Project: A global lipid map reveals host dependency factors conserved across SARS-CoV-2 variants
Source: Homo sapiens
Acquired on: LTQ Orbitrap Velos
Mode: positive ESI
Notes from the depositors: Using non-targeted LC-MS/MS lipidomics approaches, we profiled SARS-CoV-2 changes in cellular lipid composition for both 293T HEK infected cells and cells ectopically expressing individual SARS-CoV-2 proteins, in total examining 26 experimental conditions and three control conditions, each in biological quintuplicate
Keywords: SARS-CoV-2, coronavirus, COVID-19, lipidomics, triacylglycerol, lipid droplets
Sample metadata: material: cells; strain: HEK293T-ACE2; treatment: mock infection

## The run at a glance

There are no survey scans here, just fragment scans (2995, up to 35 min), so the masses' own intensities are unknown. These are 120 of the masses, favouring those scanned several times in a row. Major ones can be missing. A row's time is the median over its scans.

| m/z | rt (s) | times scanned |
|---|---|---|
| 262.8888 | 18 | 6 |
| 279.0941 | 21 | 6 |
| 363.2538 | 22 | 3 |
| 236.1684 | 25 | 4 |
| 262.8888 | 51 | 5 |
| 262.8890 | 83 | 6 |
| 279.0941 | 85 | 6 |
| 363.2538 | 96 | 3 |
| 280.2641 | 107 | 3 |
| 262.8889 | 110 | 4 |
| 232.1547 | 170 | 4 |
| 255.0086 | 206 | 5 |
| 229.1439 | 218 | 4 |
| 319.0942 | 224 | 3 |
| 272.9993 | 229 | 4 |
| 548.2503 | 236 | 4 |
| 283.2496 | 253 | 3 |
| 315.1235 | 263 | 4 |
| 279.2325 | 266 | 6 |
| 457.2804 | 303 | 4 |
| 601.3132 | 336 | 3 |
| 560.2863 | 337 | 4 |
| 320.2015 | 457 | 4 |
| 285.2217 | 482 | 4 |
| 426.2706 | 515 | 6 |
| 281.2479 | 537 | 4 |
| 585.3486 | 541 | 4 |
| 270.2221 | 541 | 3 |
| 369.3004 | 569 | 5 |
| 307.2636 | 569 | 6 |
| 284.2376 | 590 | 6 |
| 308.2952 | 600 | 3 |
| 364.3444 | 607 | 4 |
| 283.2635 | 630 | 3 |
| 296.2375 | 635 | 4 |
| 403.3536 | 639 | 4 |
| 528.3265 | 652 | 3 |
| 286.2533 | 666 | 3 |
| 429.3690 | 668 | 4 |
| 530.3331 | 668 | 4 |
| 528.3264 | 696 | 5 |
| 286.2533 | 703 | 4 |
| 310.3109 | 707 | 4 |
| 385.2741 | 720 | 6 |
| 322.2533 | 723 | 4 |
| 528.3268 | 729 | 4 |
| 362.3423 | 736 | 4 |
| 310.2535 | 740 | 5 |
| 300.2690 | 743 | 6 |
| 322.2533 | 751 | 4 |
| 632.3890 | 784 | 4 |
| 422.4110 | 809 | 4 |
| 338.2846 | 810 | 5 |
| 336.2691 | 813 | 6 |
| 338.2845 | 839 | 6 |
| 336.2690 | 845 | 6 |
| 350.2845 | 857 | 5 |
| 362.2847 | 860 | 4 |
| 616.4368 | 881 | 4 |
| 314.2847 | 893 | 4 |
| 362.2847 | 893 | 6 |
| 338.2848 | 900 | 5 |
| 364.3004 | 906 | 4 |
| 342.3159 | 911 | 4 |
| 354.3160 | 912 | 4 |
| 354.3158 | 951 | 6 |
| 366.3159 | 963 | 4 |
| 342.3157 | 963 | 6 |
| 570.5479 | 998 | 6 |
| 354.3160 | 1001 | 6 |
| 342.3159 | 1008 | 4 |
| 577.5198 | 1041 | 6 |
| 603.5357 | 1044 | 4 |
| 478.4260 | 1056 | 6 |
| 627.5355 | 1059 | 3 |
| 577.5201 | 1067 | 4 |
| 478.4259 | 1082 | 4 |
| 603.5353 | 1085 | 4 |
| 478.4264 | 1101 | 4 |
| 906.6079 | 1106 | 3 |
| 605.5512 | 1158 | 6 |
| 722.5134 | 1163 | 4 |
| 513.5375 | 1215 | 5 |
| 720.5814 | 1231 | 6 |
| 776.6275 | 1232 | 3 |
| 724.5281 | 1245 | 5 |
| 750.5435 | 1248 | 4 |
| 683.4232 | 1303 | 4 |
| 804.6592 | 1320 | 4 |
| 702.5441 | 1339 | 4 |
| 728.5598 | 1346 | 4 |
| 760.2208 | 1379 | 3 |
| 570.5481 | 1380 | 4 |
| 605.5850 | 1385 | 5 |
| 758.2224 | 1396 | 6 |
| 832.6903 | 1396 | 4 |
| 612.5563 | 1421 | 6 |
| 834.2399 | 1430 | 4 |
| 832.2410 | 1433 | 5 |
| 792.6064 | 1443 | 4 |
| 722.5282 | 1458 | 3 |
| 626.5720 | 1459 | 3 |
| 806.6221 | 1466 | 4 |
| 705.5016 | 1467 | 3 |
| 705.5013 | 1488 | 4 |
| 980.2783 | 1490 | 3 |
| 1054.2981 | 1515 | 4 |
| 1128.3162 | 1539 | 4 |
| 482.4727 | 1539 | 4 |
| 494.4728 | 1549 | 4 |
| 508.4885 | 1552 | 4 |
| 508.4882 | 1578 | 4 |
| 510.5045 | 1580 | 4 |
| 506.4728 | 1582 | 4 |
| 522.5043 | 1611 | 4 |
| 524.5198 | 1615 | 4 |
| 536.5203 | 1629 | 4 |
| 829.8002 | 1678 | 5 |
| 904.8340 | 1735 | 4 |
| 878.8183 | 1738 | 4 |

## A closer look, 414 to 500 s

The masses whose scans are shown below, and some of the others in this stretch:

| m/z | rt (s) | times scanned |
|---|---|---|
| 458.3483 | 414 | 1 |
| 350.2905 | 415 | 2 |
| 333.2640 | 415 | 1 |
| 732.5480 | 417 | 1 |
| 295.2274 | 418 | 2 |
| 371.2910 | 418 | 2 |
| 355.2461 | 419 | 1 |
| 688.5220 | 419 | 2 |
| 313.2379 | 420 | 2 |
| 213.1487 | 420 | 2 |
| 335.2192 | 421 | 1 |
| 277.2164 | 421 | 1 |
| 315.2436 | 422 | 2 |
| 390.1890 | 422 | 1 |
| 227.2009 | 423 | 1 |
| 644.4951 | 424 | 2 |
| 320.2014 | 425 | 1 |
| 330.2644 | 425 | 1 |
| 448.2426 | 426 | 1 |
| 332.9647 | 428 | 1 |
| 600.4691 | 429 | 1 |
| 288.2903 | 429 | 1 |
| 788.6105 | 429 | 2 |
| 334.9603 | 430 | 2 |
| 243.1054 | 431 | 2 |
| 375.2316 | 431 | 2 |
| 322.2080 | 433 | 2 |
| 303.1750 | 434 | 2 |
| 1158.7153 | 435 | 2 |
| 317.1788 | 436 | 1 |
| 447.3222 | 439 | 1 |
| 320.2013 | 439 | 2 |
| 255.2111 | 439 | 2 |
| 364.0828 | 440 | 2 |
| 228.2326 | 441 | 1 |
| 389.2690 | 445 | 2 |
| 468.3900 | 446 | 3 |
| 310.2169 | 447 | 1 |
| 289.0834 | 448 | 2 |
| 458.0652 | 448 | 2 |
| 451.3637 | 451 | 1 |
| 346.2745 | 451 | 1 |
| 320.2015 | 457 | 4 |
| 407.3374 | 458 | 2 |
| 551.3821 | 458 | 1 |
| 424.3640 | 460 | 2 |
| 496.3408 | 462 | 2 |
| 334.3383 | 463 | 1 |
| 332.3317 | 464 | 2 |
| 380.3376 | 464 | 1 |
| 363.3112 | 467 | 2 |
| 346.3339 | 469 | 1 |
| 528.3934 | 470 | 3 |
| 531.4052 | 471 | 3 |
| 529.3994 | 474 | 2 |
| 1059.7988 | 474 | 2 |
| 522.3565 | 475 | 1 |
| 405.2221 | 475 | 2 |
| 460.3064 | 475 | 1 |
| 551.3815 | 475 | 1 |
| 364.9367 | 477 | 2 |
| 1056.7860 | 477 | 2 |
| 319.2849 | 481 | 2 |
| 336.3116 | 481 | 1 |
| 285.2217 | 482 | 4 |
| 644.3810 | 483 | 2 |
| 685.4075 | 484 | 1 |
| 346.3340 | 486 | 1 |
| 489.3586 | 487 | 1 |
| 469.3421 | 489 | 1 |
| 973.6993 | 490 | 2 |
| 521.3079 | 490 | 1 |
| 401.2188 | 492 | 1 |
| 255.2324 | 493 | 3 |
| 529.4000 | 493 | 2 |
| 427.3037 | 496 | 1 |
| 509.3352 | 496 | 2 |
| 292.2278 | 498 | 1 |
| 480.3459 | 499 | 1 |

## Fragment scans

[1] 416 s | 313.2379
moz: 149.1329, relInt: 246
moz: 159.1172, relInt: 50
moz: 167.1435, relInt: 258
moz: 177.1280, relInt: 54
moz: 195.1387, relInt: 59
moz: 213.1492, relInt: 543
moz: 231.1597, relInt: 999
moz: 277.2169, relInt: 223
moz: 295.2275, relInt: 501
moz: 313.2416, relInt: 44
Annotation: The ion is C18H33O4+. Estimated probability 1.00.
Annotated peaks:
149.1329 C11H17+ (loss of C7H16O4)
159.1172 C12H15+
167.1435 C11H19O+ (loss of C7H14O3)
195.1387 C12H19O2+ (loss of C6H14O2)
213.1492 C12H21O3+ (loss of C6H12O)
231.1597 C12H23O4+ (loss of C6H10)
277.2169 C18H29O2+ (loss of 2 H2O)
295.2275 C18H31O3+ (loss of H2O)
313.2416 precursor
Ranked candidates for C18H32O4 [M+H]+:
C=CCCCCOC(=O)CCCCCCCCCCC(=O)O (in silico): 0.07
1,8-dioxacycloicosane-9,20-dione, O=C1CCCCCCCCCCC(=O)OCCCCCCO1: 0.05
other: 0.88

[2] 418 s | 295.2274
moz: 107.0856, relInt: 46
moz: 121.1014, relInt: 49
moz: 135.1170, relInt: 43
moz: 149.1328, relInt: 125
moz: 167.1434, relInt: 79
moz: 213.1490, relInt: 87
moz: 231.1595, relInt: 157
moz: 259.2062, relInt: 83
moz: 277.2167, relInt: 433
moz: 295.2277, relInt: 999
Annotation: The ion is C18H31O3+. Estimated probability 1.00.
Annotated peaks:
107.0856 C8H11+ (loss of C10H20O3)
121.1014 C9H13+ (loss of C9H18O3)
135.1170 C10H15+ (loss of C8H16O3)
149.1328 C11H17+ (loss of C7H14O3)
167.1434 C11H19O+ (loss of C7H12O2)
213.1490 C12H21O3+ (loss of C6H10)
259.2062 C18H27O+ (loss of 2 H2O)
277.2167 C18H29O2+ (loss of H2O)
295.2277 precursor

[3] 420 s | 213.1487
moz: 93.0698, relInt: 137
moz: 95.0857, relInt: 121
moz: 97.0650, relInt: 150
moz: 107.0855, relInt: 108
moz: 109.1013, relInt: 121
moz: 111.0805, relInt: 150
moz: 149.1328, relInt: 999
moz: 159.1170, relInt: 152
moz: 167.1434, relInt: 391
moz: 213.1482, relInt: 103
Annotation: The ion is C12H21O3+. Estimated probability 1.00.
Annotated peaks:
93.0698 C7H9+ (loss of C5H12O3)
95.0857 C7H11+ (loss of C5H10O3)
97.0650 C6H9O+ (loss of C6H12O2)
107.0855 C8H11+ (loss of C4H10O3)
109.1013 C8H13+ (loss of C4H8O3)
111.0805 C7H11O+ (loss of C5H10O2)
149.1328 C11H17+ (loss of CH2O2 + H2O)
159.1170 C12H15+ (loss of 3 H2O)
167.1434 C11H19O+ (loss of CH2O2)
213.1482 precursor

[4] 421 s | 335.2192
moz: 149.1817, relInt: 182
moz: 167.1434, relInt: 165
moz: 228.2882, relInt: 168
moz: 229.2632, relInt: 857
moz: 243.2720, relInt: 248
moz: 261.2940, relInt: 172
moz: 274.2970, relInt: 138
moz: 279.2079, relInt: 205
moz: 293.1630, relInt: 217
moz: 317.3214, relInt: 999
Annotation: The ion is C18H32NaO4+. This ion alone may not settle the call. Some main peaks are unassigned, so the spectrum may be mixed.

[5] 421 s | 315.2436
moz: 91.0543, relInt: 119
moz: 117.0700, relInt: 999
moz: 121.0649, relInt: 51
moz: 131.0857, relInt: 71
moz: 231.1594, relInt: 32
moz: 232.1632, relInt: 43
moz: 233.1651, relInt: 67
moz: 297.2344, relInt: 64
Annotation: Likely formula C20H30N2O ([M+H]+, ion C20H31N2O+). Estimated probability 0.90.
Annotated peaks:
91.0543 C7H7+
117.0700 C9H9+ (loss of C11H22N2O)
121.0649 C8H9O+ (loss of C12H22N2)
131.0857 C10H11+ (loss of C10H20N2O)
233.1651 C14H21N2O+ (loss of C6H10)
Ranked candidates for C20H30N2O [M+H]+:
OC1C2CCN(CC2)C1CNC1(c2ccccc2)CCCCC1: 0.08
CCC1CN(C(=O)C(C)C)CCC1NCC=Cc1ccccc1: 0.04
other: 0.88

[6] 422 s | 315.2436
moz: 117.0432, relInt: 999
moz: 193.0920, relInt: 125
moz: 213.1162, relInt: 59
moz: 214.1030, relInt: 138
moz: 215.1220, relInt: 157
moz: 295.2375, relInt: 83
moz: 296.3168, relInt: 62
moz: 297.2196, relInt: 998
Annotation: Tentative composition C20H31N2O+. This scan alone may not settle the call. Some main peaks are unassigned, so the spectrum may be mixed.

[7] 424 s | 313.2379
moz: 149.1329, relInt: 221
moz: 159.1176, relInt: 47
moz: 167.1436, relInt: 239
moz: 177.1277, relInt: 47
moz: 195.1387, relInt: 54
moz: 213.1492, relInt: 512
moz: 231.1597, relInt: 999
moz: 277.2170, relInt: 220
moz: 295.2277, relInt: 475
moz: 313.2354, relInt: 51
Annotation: The ion is C18H33O4+. Estimated probability 1.00.
Annotated peaks:
149.1329 C11H17+ (loss of C7H16O4)
159.1176 C12H15+
167.1436 C11H19O+ (loss of C7H14O3)
195.1387 C12H19O2+ (loss of C6H14O2)
213.1492 C12H21O3+ (loss of C6H12O)
231.1597 C12H23O4+ (loss of C6H10)
277.2170 C18H29O2+ (loss of 2 H2O)
295.2277 C18H31O3+ (loss of H2O)
313.2354 precursor
Ranked candidates for C18H32O4 [M+H]+:
C=CCCCCOC(=O)CCCCCCCCCCC(=O)O (in silico): 0.07
1,8-dioxacycloicosane-9,20-dione, O=C1CCCCCCCCCCC(=O)OCCCCCCO1: 0.05
other: 0.88

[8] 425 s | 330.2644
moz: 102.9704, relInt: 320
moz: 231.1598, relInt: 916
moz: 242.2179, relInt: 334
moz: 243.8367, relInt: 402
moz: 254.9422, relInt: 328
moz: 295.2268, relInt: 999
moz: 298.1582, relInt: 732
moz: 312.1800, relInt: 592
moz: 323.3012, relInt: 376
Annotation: The ion is C18H36NO4+.

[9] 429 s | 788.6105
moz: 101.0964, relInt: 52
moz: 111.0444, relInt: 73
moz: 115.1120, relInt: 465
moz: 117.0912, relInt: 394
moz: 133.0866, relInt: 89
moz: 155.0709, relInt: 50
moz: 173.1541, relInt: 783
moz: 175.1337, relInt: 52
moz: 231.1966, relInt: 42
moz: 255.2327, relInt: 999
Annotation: Tentative composition C40H86NO13+. Estimated probability 0.53.
Annotated peaks:
101.0964 C6H13O+
111.0444 C6H7O2+
115.1120 C7H15O+
117.0912 C6H13O2+
133.0866 C6H13O3+
155.0709 C8H11O3+
173.1541 C10H21O2+
175.1337 C9H19O3+
231.1966 C13H27O3+
255.2327 C16H31O2+

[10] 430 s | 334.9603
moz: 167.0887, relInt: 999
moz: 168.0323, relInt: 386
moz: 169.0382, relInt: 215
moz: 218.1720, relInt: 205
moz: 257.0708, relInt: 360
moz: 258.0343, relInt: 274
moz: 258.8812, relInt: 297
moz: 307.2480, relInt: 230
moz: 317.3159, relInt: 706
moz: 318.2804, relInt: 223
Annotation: Likely inorganic or metal-containing ion. This scan alone may not settle the call. Estimated probability 0.78.

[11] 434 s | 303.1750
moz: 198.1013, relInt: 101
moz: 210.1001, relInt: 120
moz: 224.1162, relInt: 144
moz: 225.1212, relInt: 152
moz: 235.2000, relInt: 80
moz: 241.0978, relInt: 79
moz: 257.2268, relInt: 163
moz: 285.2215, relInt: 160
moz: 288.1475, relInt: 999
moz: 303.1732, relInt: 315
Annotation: Tentative composition C22H23O+. This ion alone may not settle the call.

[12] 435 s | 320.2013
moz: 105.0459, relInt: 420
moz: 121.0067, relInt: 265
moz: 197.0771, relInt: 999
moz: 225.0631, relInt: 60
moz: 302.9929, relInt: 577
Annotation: Tentative composition C22H26NO+. This scan alone may not settle the call. Some main peaks are unassigned, so the spectrum may be mixed.

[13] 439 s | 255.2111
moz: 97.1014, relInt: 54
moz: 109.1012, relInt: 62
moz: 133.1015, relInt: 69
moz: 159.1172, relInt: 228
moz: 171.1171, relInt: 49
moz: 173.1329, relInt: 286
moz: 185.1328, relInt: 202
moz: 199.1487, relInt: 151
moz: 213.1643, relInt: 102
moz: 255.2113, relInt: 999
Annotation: The ion is C19H27+. Estimated probability 1.00.
Annotated peaks:
97.1014 C7H13+ (loss of C12H14)
109.1012 C8H13+ (loss of C11H14)
133.1015 C10H13+ (loss of C9H14)
159.1172 C12H15+ (loss of C7H12)
171.1171 C13H15+ (loss of C6H12)
173.1329 C13H17+ (loss of C6H10)
185.1328 C14H17+ (loss of C5H10)
199.1487 C15H19+ (loss of C4H8)
213.1643 C16H21+ (loss of C3H6)
255.2113 precursor
Ranked candidates:
18-Norabieta-8,11,13-trien-4-ol, CC(C)c1ccc2c(c1)CCC1C(C)(O)CCCC21C as [M+H-H2O]+: 0.33
C=C1CCCC2(C)c3ccc(C(C)C)cc3CCC12 as [M+H]+: 0.17
CC1=CCC2(C)c3ccc(C(C)C)cc3CCC2C1 as [M+H]+: 0.04
other: 0.46

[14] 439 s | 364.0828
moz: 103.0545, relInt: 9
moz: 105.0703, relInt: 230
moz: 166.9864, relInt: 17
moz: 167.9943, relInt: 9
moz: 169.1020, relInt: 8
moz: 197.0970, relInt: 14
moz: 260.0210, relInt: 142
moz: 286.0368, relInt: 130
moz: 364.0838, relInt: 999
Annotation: Likely formula C21H17NOS2 ([M+H]+, ion C21H18NOS2+). Estimated probability 0.98.
Annotated peaks:
105.0703 C8H9+
167.9943 C7H6NS2+ (loss of C14H12O)
197.0970 C14H13O+ (loss of C7H5NS2)
260.0210 C13H10NOS2+ (loss of C8H8)
286.0368 C15H12NOS2+ (loss of C6H6)
364.0838 precursor

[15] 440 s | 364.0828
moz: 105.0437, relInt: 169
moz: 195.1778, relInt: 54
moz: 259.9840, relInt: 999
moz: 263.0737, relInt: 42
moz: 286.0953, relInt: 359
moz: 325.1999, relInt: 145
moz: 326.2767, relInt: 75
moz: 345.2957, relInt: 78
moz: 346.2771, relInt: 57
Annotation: The ion is C21H18NOS2+. This scan alone may not settle the call. Some main peaks are unassigned, so the spectrum may be mixed.

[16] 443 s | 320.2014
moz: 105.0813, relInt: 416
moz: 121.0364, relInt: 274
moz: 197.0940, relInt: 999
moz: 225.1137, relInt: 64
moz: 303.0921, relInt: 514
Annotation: The ion is C22H26NO+. This scan alone may not settle the call. Some main peaks are unassigned, so the spectrum may be mixed.

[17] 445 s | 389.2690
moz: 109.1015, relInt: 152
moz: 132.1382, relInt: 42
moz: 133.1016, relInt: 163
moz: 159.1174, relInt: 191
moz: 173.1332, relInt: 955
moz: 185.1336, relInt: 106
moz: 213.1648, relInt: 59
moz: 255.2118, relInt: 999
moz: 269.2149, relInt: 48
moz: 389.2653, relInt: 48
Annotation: Likely formula C24H36O4 ([M+H]+, ion C24H37O4+). Estimated probability 0.98.
Annotated peaks:
109.1015 C8H13+
133.1016 C10H13+
159.1174 C12H15+
173.1332 C13H17+
185.1336 C14H17+
213.1648 C16H21+ (loss of C8H16O4)
255.2118 C19H27+ (loss of C5H10O4)
389.2653 precursor
Ranked candidates for C24H36O4 [M+H]+:
CC(C)c1ccc2c(c1)CCC1C(C)(C(=O)OCCOCCO)CCCC21C: 0.48
CC(C)c1ccc2c(c1)CCC1CC(C)(C(=O)OCCOCCO)CCC21C: 0.10
other: 0.42

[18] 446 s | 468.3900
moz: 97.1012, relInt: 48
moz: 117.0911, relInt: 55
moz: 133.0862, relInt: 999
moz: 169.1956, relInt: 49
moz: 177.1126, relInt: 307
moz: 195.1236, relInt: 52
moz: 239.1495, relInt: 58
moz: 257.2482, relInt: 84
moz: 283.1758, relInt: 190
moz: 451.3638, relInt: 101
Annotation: Likely formula C24H50O7 ([M+NH4]+, ion C24H54NO7+). Estimated probability 1.00.
Annotated peaks:
97.1012 C7H13+
117.0911 C6H13O2+
169.1956 C12H25+
195.1236 C8H19O5+
239.1495 C10H23O6+
257.2482 C16H33O2+
283.1758 C12H27O7+ (loss of C12H27N)
451.3638 C24H51O7+ (loss of NH3)
Ranked candidates for C24H50O7 [M+NH4]+:
Hexaethylene glycol monododecyl ether, CCCCCCCCCCCCOCCOCCOCCOCCOCCOCCO: 0.55
other: 0.45

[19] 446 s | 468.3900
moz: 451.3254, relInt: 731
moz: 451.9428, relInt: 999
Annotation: The ion is C24H54NO7+. This scan alone may not settle the call. Some main peaks are unassigned, so the spectrum may be mixed.

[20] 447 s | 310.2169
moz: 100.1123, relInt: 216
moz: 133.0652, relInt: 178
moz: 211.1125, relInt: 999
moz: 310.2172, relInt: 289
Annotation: Likely formula C21H27NO ([M+H]+, ion C21H28NO+). Estimated probability 0.95.
Annotated peaks:
100.1123 C6H14N+
133.0652 C9H9O+ (loss of C12H19N)
211.1125 C15H15O+ (loss of C6H13N)
310.2172 precursor

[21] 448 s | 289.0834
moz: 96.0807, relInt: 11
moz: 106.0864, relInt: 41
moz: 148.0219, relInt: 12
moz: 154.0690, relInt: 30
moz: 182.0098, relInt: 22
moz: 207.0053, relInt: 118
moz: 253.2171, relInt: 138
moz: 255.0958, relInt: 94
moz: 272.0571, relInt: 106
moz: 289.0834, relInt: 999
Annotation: Tentative composition C15H17N2S2+. Estimated probability 0.66.
Annotated peaks:
96.0807 C6H10N+ (loss of C9H7NS2)
148.0219 C8H6NS+ (loss of C7H11NS)
154.0690 C8H12NS+ (loss of C7H5NS)
182.0098 C8H8NS2+ (loss of C7H9N)
207.0053 C9H7N2S2+ (loss of C6H10)
255.0958 C15H15N2S+ (loss of H2S)
272.0571 C15H14NS2+ (loss of NH3)
289.0834 precursor

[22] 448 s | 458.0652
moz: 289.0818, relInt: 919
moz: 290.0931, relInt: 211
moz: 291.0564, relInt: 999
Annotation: Candidate ion formulas, none certain: C20H16N3O8S+, score 0.08. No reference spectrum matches.

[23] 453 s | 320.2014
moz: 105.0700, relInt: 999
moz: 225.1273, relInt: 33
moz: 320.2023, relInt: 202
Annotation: The ion is C22H26NO+. Estimated probability 1.00.
Annotated peaks:
105.0700 C8H9+
320.2023 precursor

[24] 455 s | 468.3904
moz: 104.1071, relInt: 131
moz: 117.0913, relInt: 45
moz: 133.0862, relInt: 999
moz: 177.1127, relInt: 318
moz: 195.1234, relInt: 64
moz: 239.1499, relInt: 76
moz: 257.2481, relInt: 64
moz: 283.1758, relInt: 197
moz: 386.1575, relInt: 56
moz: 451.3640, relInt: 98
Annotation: Likely formula C24H50O7 ([M+NH4]+, ion C24H54NO7+). Estimated probability 0.99.
Annotated peaks:
117.0913 C6H13O2+
195.1234 C8H19O5+
239.1499 C10H23O6+
257.2481 C16H33O2+
283.1758 C12H27O7+ (loss of C12H27N)
451.3640 C24H51O7+ (loss of NH3)
Ranked candidates for C24H50O7 [M+NH4]+:
Hexaethylene glycol monododecyl ether, CCCCCCCCCCCCOCCOCCOCCOCCOCCOCCO: 0.55
other: 0.45

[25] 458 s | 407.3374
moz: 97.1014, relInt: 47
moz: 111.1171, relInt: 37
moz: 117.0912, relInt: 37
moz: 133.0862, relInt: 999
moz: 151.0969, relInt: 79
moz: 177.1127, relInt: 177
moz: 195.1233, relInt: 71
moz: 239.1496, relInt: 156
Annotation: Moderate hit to Laureth-5, CCCCCCCCCCCCOCCOCCOCCOCCOCCO; C22H46O6 as [M+H]+. The formula is firmer than the structure. The spectrum does not place double bonds or branches.
Annotated peaks:
97.1014 C7H13+
111.1171 C8H15+
117.0912 C6H13O2+
151.0969 C6H15O4+
195.1233 C8H19O5+
239.1496 C10H23O6+ (loss of C12H24)

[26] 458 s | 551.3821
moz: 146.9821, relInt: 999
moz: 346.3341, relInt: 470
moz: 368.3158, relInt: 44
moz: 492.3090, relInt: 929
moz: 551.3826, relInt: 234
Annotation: Tentative composition C32H52N2NaO4+. This ion alone may not settle the call. Estimated probability 0.70.
Annotated peaks:
346.3341 C23H42N2+•
368.3158 C22H42NO3+ (loss of C10H10NNaO)
492.3090 C29H43NNaO4+ (loss of C3H9N)
551.3826 precursor

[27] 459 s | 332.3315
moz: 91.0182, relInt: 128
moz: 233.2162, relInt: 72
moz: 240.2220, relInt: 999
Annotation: Tentative composition C23H42N+. Some main peaks are unassigned, so the spectrum may be mixed.

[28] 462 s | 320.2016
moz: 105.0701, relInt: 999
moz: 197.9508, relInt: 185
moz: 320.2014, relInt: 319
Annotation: Tentative composition C22H26NO+. Estimated probability 0.79.
Annotated peaks:
105.0701 C8H9+
320.2014 precursor

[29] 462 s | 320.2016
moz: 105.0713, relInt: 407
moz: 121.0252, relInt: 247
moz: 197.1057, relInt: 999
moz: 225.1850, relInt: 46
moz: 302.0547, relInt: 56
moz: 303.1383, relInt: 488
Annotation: Tentative composition C22H26NO+. This scan alone may not settle the call. Some main peaks are unassigned, so the spectrum may be mixed.

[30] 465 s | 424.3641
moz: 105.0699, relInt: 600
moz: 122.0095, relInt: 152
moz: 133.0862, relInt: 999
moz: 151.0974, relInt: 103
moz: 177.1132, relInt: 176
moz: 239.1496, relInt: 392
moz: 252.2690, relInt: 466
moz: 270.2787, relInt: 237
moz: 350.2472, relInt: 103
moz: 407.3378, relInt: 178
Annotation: Elutes with scan 25, and the two masses fit one molecule, C22H46O6, as [M+H]+ there and [M+NH4]+ here. [M+NH4]+ of C22H46O6; probably Laureth-5, CCCCCCCCCCCCOCCOCCOCCOCCOCCO or a near isomer. Estimated probability 0.71.
Annotated peaks:
105.0699 C8H9+
151.0974 C6H15O4+
239.1496 C10H23O6+ (loss of C12H27N)
407.3378 C22H47O6+ (loss of NH3)

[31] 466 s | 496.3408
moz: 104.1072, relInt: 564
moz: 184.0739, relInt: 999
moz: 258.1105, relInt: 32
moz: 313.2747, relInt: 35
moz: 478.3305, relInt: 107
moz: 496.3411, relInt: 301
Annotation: Lipid: LPC 16:0 (C24H50NO7P, [M+H]+).
Annotated peaks:
104.1072 C5H14NO+
184.0739 C5H15NO4P+
478.3305 C24H49NO6P+ (loss of H2O)
496.3411 precursor

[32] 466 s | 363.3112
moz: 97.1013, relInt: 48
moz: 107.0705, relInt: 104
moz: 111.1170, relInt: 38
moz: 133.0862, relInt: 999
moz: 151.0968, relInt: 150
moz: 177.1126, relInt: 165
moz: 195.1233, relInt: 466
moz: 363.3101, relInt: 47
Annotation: 3,6,9,12-Tetraoxatetracosan-1-ol, C20H42O5, [M+H]+, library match (level 2). SMILES C(CCCCCCCCCCC)OCCOCCOCCOCCO Branching and double-bond position are not determined by this spectrum.
Annotated peaks:
151.0968 C6H15O4+
195.1233 C8H19O5+ (loss of C12H24)
363.3101 precursor

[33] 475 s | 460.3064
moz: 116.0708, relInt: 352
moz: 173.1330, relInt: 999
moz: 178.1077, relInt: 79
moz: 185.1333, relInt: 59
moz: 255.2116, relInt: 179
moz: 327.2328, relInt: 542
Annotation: Likely formula C27H41NO5 ([M+H]+, ion C27H42NO5+). Estimated probability 0.91.
Annotated peaks:
116.0708 C5H10NO2+
173.1330 C13H17+
178.1077 C7H16NO4+
185.1333 C14H17+
255.2116 C19H27+
327.2328 C22H31O2+ (loss of C5H11NO3)

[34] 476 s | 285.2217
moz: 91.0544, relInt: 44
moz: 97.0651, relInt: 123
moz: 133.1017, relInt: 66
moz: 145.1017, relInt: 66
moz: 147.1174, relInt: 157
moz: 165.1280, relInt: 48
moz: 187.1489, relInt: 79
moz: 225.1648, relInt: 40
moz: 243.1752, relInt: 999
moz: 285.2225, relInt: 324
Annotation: The ion is C20H29O+. Estimated probability 0.99.
Annotated peaks:
91.0544 C7H7+ (loss of C13H22O)
97.0651 C6H9O+ (loss of C14H20)
133.1017 C10H13+ (loss of C10H16O)
145.1017 C11H13+ (loss of C9H16O)
147.1174 C11H15+ (loss of C9H14O)
165.1280 C11H17O+ (loss of C9H12)
187.1489 C14H19+ (loss of C6H10O)
243.1752 C17H23O+ (loss of C3H6)
285.2225 precursor

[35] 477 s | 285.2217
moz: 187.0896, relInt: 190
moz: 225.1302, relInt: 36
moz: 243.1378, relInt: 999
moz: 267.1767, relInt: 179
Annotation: The ion is C20H29O+. This scan alone may not settle the call. Some main peaks are unassigned, so the spectrum may be mixed.

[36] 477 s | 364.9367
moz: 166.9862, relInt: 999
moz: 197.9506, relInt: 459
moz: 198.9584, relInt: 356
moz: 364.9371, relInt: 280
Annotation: Likely inorganic or metal-containing ion. Estimated probability 0.80.

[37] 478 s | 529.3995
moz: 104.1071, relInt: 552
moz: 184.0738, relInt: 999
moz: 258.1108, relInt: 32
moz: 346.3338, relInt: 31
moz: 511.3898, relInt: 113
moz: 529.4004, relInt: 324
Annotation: Mass differences fit H2O to 511.3898. Candidate ion formulas, none certain: C32H53N2O4+, score 0.70; C25H58N2O7P+, score 0.14. Top candidate: [M+H]+ of C32H52N2O4. Under C32H53N2O4+: fragments: 511.3898 C32H51N2O3+, 104.1071 C5H14NO+. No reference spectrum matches.

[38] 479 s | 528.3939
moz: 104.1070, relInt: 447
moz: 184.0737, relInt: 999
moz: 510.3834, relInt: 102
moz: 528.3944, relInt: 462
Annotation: Mass differences fit H2O to 510.3834. Small ions: 104.1070 C5H14NO+. Possible markers: 104.1070 (choline). Formula: undetermined. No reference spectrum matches.

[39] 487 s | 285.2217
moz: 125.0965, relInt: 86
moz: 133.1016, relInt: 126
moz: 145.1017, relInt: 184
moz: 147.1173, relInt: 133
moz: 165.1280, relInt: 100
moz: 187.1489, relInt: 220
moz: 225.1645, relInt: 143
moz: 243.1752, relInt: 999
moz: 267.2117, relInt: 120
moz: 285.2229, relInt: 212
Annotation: The ion is C20H29O+. Estimated probability 0.99.
Annotated peaks:
125.0965 C8H13O+ (loss of C12H16)
133.1016 C10H13+ (loss of C10H16O)
145.1017 C11H13+ (loss of C9H16O)
147.1173 C11H15+ (loss of C9H14O)
165.1280 C11H17O+ (loss of C9H12)
187.1489 C14H19+ (loss of C6H10O)
225.1645 C17H21+ (loss of C3H8O)
243.1752 C17H23O+ (loss of C3H6)
267.2117 C20H27+ (loss of H2O)
285.2229 precursor

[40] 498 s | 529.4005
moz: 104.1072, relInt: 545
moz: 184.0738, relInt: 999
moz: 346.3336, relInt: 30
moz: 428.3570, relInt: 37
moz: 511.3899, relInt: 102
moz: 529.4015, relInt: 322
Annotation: Formula only (level 4): ion C32H53N2O4+; adduct uncertain.
Annotated peaks:
104.1072 C5H14NO+
511.3899 C32H51N2O3+ (loss of H2O)
529.4015 precursor

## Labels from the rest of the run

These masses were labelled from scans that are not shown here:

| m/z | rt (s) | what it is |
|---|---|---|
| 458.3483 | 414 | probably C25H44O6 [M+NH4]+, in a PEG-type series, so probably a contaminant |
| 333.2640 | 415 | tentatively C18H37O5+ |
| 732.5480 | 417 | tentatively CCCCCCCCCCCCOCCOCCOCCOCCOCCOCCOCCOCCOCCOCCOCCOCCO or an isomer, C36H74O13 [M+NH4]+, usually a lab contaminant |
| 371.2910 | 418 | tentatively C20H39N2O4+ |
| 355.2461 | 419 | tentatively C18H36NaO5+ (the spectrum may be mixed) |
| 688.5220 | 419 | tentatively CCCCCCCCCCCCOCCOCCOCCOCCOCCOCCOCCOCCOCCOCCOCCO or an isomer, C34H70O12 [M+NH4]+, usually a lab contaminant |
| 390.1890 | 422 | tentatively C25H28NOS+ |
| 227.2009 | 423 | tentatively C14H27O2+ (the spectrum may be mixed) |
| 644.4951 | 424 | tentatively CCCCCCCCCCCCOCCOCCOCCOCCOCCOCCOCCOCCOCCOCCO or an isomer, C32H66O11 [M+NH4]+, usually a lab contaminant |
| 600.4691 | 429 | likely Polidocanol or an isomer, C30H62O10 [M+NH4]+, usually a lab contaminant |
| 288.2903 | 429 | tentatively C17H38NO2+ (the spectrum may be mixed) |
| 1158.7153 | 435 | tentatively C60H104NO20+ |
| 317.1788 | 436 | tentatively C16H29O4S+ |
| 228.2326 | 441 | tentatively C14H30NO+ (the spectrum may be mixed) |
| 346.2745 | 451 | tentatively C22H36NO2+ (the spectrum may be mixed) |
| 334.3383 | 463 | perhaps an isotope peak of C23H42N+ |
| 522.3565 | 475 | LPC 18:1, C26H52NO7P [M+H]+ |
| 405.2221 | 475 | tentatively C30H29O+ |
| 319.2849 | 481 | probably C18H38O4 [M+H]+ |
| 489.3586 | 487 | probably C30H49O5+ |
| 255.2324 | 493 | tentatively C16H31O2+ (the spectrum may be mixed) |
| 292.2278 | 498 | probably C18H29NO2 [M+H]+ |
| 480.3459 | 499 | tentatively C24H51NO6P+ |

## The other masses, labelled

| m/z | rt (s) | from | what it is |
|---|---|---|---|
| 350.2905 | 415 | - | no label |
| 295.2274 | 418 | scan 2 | C18H31O3+ |
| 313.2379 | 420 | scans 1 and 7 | C18H33O4+ |
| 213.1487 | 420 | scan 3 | C12H21O3+ |
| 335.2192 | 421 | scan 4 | probably C18H32NaO4+ (the spectrum may be mixed) |
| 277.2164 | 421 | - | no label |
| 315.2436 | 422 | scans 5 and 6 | probably C20H30N2O [M+H]+ |
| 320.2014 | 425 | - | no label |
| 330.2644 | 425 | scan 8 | probably C18H36NO4+ |
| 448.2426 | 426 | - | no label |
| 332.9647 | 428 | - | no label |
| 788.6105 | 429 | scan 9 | tentatively C40H86NO13+ |
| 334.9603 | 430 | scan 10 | probably an inorganic or metal-containing ion |
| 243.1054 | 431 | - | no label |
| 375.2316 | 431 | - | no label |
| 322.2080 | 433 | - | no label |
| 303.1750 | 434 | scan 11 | tentatively C22H23O+ |
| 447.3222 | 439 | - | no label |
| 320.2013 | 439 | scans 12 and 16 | tentatively C22H26NO+ (the spectrum may be mixed) |
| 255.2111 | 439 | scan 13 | C19H27+ |
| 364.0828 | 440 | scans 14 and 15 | probably C21H17NOS2 [M+H]+ |
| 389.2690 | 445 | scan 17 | probably C24H36O4 [M+H]+ |
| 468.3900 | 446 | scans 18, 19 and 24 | probably C24H50O7 [M+NH4]+ |
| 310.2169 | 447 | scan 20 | probably C21H27NO [M+H]+ |
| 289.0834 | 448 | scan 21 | tentatively C15H17N2S2+ |
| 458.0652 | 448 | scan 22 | no label |
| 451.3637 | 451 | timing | probably [M+H]+ of the molecule that gives 468.3900 (C24H50O7) |
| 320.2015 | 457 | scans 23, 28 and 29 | C22H26NO+ |
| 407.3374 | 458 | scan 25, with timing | probably [M+H]+ of the molecule that gives 424.3640 (likely Laureth-5 or an isomer), usually a lab contaminant |
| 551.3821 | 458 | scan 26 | tentatively C32H52N2NaO4+ |
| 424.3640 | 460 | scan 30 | likely Laureth-5 or an isomer, C22H46O6 [M+NH4]+, usually a lab contaminant |
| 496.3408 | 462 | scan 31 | LPC 16:0, C24H50NO7P [M+H]+ |
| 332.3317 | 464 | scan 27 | tentatively C23H42N+ (the spectrum may be mixed) |
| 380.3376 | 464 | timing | probably [M+NH4]+ of the molecule that gives 363.3112 (putatively 3,6,9,12-Tetraoxatetracosan-1-ol or an isomer), usually a lab contaminant |
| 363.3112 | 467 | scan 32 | putatively 3,6,9,12-Tetraoxatetracosan-1-ol or an isomer, C20H42O5 [M+H]+, usually a lab contaminant |
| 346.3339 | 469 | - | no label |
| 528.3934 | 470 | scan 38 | no label |
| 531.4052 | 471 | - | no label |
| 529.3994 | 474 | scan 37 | no label |
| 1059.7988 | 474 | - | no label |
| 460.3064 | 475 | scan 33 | probably C27H41NO5 [M+H]+ |
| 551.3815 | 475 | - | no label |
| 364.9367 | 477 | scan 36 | probably an inorganic or metal-containing ion |
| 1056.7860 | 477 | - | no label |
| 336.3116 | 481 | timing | probably [M+NH4]+ of the molecule that gives 319.2849 (C18H38O4) |
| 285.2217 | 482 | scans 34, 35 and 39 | C20H29O+ |
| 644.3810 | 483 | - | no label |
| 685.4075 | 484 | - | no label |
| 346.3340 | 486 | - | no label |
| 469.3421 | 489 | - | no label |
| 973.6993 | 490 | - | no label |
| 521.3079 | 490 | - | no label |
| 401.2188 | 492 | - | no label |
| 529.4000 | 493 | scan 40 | C32H53N2O4+ |
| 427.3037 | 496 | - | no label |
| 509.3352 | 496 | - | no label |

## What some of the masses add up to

- At 446 s, 2 masses probably come from one molecule, C24H50O7: 468.3900 [M+NH4]+ and 451.3637 [M+H]+.
- At 460 s, 2 masses probably come from one molecule, likely Laureth-5 or an isomer (C22H46O6), usually a lab contaminant: 424.3640 [M+NH4]+ and 407.3374 [M+H]+.
- At 467 s, 2 masses probably come from one molecule, putatively 3,6,9,12-Tetraoxatetracosan-1-ol or an isomer (C20H42O5), usually a lab contaminant: 363.3112 [M+H]+ and 380.3376 [M+NH4]+.
- At 481 s, 2 masses probably come from one molecule, C18H38O4: 319.2849 [M+H]+ and 336.3116 [M+NH4]+.